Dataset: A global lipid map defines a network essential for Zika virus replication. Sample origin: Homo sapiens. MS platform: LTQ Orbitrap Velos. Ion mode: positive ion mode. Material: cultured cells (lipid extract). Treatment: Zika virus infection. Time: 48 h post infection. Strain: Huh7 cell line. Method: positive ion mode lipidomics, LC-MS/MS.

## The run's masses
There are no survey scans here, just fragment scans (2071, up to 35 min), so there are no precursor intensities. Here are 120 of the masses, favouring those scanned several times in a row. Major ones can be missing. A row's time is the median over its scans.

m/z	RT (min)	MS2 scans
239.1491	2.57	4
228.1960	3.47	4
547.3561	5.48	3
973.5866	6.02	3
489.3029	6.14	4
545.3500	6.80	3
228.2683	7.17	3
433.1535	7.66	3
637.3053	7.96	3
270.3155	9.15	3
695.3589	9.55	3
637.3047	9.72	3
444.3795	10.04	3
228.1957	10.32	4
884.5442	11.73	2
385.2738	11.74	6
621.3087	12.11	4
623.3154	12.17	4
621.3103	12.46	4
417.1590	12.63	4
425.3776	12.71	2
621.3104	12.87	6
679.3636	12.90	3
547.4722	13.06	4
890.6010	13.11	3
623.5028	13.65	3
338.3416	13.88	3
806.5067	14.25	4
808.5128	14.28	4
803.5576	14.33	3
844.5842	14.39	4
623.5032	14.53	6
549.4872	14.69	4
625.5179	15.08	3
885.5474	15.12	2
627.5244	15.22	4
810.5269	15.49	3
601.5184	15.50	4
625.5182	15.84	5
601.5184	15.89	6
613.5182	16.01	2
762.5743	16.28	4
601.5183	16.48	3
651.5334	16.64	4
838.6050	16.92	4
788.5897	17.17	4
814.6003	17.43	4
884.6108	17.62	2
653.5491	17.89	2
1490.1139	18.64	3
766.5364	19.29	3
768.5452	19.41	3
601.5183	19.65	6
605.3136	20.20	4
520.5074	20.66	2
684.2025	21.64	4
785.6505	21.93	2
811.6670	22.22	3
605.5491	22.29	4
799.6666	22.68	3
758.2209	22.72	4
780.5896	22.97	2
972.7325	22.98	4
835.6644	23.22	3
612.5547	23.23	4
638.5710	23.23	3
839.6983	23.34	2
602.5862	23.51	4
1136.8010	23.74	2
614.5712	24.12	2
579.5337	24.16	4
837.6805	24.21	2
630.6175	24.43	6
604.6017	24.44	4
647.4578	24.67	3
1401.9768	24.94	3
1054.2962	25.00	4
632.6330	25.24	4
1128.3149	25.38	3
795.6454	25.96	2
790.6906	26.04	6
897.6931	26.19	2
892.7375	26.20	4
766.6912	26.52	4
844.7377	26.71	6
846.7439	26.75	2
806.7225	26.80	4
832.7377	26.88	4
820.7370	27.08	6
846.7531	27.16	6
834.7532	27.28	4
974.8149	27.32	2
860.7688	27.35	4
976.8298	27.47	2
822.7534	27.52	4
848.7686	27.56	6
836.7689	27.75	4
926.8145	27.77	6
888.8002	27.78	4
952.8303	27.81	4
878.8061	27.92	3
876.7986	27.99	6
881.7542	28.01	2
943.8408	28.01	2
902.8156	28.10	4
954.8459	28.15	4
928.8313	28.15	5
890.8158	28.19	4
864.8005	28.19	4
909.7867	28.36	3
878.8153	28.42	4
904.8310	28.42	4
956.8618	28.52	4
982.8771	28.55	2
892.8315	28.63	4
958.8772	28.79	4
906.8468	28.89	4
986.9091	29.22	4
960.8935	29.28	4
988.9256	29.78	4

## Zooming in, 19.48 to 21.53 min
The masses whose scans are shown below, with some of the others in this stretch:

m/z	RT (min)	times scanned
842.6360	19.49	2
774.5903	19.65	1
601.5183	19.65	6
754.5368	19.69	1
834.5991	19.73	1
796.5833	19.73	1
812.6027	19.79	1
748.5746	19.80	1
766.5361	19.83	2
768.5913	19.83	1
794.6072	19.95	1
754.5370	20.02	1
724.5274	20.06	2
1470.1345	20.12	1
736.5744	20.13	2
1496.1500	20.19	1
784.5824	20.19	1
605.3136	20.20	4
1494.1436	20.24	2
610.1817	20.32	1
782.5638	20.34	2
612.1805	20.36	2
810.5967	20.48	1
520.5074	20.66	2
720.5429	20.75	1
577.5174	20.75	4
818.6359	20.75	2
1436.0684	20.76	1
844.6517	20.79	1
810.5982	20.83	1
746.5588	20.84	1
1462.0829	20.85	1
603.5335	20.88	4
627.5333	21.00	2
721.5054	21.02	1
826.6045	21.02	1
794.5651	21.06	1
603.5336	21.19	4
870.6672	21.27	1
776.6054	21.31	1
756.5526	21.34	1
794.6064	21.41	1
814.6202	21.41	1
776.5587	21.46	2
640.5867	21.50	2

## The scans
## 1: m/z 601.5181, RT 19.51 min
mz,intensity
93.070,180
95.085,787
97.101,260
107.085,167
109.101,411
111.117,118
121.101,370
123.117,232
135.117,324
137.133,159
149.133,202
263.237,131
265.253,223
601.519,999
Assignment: C39H69O4+; most likely C39H70O5 as [M+H-H2O]+. No structure assigned. Estimated probability 0.84.
Peaks:
- 93.070 C7H9+
- 95.085 C7H11+
- 97.101 C7H13+
- 107.085 C8H11+
- 109.101 C8H13+
- 111.117 C8H15+
- 121.101 C9H13+
- 123.117 C9H15+
- 135.117 C10H15+
- 137.133 C10H17+
- 149.133 C11H17+
- 263.237 C18H31O+
- 265.253 C18H33O+
- 601.519 precursor

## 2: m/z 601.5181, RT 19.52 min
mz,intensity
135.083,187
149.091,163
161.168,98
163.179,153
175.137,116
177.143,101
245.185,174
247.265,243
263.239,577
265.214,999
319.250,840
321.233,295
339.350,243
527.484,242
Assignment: Tentative composition C39H69O4+.

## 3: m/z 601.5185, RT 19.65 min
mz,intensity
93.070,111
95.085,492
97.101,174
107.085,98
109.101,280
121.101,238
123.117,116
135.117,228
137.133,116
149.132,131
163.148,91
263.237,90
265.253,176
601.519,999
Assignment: C39H69O4+; most likely C39H70O5 as [M+H-H2O]+. No structure assigned. Estimated probability 0.84.
Peaks:
- 93.070 C7H9+
- 95.085 C7H11+
- 97.101 C7H13+
- 107.085 C8H11+
- 109.101 C8H13+
- 121.101 C9H13+
- 123.117 C9H15+
- 135.117 C10H15+
- 137.133 C10H17+
- 149.132 C11H17+
- 163.148 C12H19+
- 263.237 C18H31O+
- 265.253 C18H33O+
- 601.519 precursor

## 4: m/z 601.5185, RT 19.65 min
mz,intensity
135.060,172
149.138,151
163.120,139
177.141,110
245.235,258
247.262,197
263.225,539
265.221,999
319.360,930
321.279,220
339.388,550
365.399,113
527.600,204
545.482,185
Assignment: Tentative composition C39H69O4+. Much of the strong signal is not assigned to this ion.

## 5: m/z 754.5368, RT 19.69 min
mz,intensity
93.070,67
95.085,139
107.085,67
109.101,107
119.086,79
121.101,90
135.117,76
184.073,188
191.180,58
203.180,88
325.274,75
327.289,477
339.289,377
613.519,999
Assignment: Ion formula C42H77NO8P+; adduct and structure open. Estimated probability 0.99.
Peaks:
- 93.070 C7H9+
- 95.085 C7H11+
- 107.085 C8H11+
- 109.101 C8H13+
- 119.086 C9H11+
- 121.101 C9H13+
- 135.117 C10H15+
- 184.073 C5H15NO4P+
- 191.180 C14H23+
- 203.180 C15H23+
- 325.274 C20H37O3+
- 327.289 C20H39O3+
- 339.289 C21H39O3+
- 613.519 C40H69O4+

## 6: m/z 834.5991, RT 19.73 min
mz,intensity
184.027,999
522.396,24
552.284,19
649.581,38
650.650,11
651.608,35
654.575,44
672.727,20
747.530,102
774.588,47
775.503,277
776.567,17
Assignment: Tentative composition C48H85NO8P+.

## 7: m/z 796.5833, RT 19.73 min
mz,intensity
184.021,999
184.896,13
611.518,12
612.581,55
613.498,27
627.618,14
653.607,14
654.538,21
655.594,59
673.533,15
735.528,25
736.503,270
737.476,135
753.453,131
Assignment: Tentative composition C45H83NO8P+.

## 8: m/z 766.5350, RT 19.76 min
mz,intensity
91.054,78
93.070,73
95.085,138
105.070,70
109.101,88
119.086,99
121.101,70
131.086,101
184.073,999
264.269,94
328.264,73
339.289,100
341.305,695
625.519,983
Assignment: Ion formula C43H77NO8P+; adduct and structure open. Estimated probability 1.00. Likely class: Glycerophospholipids.
Peaks:
- 91.054 C7H7+
- 93.070 C7H9+
- 95.085 C7H11+
- 105.070 C8H9+
- 109.101 C8H13+
- 119.086 C9H11+
- 121.101 C9H13+
- 131.086 C10H11+
- 184.073 C5H15NO4P+
- 264.269 C18H34N+
- 328.264 C22H34NO+
- 339.289 C21H39O3+
- 341.305 C21H41O3+
- 625.519 C41H69O4+

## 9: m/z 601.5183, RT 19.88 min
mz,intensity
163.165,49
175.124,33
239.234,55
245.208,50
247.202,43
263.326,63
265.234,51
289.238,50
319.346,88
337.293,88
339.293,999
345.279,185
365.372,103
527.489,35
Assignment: Tentative composition C39H69O4+. Much of the strong signal is not assigned to this ion.

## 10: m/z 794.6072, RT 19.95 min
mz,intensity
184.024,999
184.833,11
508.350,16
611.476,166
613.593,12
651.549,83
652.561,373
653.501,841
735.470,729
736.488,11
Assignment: Tentative composition C46H85NO7P+. This scan alone may not settle the call. Much of the strong signal is not assigned to this ion.

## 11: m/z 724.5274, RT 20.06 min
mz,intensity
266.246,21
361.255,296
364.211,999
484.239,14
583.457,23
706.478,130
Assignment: Tentative composition C41H75NO7P+. This scan alone may not settle the call.

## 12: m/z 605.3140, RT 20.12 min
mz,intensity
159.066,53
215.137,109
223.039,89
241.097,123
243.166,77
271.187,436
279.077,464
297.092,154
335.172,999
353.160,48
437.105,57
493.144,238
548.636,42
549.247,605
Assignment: Ion formula C33H51O6P2+; adduct and structure open. This scan alone may not settle the call.

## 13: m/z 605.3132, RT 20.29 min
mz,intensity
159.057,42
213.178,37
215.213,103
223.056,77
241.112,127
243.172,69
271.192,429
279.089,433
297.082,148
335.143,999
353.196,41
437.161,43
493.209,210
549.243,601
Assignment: Ion formula C33H51O6P2+; adduct and structure open. This scan alone may not settle the call.

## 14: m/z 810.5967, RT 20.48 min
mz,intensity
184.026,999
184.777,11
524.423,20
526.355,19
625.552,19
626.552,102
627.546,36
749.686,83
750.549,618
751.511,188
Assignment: Tentative composition C46H85NO8P+. This scan alone may not settle the call. Much of the strong signal is not assigned to this ion.

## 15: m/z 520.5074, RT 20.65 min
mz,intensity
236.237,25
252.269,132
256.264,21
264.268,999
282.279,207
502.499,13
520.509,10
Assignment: Lipid: Cer 18:1;O2/16:0 (C34H67NO3, [M+H-H2O]+). Double-bond positions are not determined.
Peaks:
- 252.269 C17H34N+
- 264.268 C18H34N+
- 282.279 C18H36NO+
- 520.509 precursor

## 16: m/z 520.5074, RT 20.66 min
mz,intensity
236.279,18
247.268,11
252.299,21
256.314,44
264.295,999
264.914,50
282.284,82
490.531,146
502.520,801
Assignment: Ion formula C34H66NO2+; adduct and structure open. This scan alone may not settle the call. Much of the strong signal is not assigned to this ion.

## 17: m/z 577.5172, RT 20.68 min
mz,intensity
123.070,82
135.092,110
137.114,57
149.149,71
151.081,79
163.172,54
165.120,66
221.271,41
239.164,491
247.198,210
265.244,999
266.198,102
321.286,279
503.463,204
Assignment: Tentative composition C37H69O4+. This scan alone may not settle the call.

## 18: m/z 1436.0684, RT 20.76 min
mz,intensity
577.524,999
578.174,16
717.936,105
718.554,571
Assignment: Tentative composition C78H153N2O16P2+. This ion alone may not settle the call. Much of the strong signal is not assigned to this ion.

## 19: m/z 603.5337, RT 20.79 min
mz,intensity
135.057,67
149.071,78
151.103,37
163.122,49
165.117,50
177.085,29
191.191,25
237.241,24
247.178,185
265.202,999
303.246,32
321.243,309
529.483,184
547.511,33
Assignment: Ion formula C39H71O4+; adduct and structure open. This scan alone may not settle the call.

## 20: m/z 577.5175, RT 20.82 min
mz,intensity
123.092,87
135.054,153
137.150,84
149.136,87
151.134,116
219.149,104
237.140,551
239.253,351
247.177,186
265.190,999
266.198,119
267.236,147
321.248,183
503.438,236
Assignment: Ion formula C37H69O4+; adduct and structure open. This scan alone may not settle the call.

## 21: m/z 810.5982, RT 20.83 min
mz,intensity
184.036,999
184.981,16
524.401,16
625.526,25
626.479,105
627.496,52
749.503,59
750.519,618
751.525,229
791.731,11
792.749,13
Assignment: Tentative composition C46H85NO8P+.

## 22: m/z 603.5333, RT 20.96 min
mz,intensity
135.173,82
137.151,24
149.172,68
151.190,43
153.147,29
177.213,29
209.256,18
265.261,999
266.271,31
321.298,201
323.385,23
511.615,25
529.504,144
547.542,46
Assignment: Ion formula C39H71O4+; adduct and structure open. This scan alone may not settle the call. Much of the strong signal is not assigned to this ion.

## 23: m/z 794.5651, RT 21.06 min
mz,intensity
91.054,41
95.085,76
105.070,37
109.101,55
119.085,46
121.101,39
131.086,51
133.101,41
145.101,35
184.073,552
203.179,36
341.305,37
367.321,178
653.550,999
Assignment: Ion formula C45H81NO8P+; adduct and structure open. Estimated probability 1.00.
Peaks:
- 91.054 C7H7+
- 95.085 C7H11+
- 109.101 C8H13+
- 119.085 C9H11+
- 131.086 C10H11+
- 133.101 C10H13+
- 184.073 C5H15NO4P+
- 367.321 C23H43O3+
- 653.550 C43H73O4+

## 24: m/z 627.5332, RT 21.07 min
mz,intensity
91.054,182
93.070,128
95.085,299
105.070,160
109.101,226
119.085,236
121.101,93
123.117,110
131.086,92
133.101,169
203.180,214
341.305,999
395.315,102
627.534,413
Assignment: Ion formula C41H71O4+; adduct and structure open. Estimated probability 0.96.
Peaks:
- 91.054 C7H7+
- 93.070 C7H9+
- 95.085 C7H11+
- 105.070 C8H9+
- 109.101 C8H13+
- 119.085 C9H11+
- 121.101 C9H13+
- 123.117 C9H15+
- 131.086 C10H11+
- 133.101 C10H13+
- 203.180 C15H23+
- 341.305 C21H41O3+
- 395.315 C24H43O4+
- 627.534 precursor

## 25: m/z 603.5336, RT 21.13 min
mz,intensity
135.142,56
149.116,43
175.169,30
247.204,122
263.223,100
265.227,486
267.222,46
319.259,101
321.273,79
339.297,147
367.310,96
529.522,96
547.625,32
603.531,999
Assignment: Ion formula C39H71O4+; adduct and structure open. This scan alone may not settle the call.

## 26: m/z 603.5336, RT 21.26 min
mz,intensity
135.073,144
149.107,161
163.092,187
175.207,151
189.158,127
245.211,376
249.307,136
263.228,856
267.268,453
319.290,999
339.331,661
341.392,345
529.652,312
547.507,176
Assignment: Ion formula C39H71O4+; adduct and structure open. This scan alone may not settle the call.

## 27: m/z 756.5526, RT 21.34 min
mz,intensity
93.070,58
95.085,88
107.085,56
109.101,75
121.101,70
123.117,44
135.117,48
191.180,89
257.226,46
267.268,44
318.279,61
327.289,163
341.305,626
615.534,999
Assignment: Lipid: PE 37:3 (C42H78NO8P, [M+H]+).
Peaks:
- 93.070 C7H9+
- 95.085 C7H11+
- 107.085 C8H11+
- 109.101 C8H13+
- 121.101 C9H13+
- 123.117 C9H15+
- 135.117 C10H15+
- 191.180 C14H23+
- 257.226 C19H29+
- 267.268 C18H35O+
- 318.279 C21H36NO+
- 327.289 C20H39O3+
- 341.305 C21H41O3+
- 615.534 C40H71O4+

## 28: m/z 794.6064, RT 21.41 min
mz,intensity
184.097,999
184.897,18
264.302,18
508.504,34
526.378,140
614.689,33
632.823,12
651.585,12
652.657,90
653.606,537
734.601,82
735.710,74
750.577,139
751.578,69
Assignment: Tentative composition C46H85NO7P+. This scan alone may not settle the call. Estimated probability 0.76.
Peaks:
- 184.097 C9H14NO3+
- 526.378 C30H55O5P+•
- 750.577 C44H81NO6P+

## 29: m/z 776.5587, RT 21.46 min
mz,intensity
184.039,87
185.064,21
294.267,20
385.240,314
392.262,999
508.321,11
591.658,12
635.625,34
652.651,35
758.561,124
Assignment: Ion formula C45H79NO7P+; adduct and structure open. Estimated probability 0.97. Likely class: Glycerophospholipids. This scan alone may not settle the call.
Peaks:
- 184.039 C11H6NO2+
- 385.240 C27H31NO+•

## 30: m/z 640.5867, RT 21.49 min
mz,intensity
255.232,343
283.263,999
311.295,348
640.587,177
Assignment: Tentative composition C39H78NO5+.
Peaks:
- 255.232 C16H31O2+
- 283.263 C18H35O2+
- 311.295 C20H39O2+
- 640.587 precursor

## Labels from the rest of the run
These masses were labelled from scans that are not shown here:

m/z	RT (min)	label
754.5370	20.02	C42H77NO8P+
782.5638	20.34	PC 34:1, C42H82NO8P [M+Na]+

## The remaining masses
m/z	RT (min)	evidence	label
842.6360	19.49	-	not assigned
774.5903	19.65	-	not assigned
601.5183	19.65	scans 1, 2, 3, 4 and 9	probably C39H70O5 [M+H-H2O]+
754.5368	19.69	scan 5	C42H77NO8P+
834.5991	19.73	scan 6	tentatively C48H85NO8P+
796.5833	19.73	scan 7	tentatively C45H83NO8P+
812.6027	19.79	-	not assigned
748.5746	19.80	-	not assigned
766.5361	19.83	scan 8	C43H77NO8P+
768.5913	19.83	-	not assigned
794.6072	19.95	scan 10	tentatively C46H85NO7P+ (the spectrum may be mixed)
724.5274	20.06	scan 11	tentatively C41H75NO7P+
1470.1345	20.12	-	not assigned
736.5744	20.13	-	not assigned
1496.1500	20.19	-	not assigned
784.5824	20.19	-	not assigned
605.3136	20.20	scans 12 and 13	probably C33H51O6P2+
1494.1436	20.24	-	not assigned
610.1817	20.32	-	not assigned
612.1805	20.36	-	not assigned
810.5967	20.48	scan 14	tentatively C46H85NO8P+ (the spectrum may be mixed)
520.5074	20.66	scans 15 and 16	Cer 18:1;O2/16:0, C34H67NO3 [M+H-H2O]+
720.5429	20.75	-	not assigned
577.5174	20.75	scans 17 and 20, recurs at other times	tentatively C37H69O4+ (perhaps background, or a peak's tail)
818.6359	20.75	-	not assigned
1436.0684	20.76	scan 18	tentatively C78H153N2O16P2+ (the spectrum may be mixed)
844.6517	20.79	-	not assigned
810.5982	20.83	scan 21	tentatively C46H85NO8P+
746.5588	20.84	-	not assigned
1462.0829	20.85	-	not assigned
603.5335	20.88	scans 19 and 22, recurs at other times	probably C39H71O4+ (perhaps background, or a peak's tail)
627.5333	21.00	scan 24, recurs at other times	C41H71O4+ (perhaps background, or a peak's tail)
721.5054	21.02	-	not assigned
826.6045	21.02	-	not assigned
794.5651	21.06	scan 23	C45H81NO8P+
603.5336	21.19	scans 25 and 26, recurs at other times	probably C39H71O4+ (perhaps background, or a peak's tail)
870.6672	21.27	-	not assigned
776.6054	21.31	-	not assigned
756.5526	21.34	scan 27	PE 37:3, C42H78NO8P [M+H]+
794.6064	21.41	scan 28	tentatively C46H85NO7P+
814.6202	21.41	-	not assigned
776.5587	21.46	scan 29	probably C45H79NO7P+
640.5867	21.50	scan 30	tentatively C39H78NO5+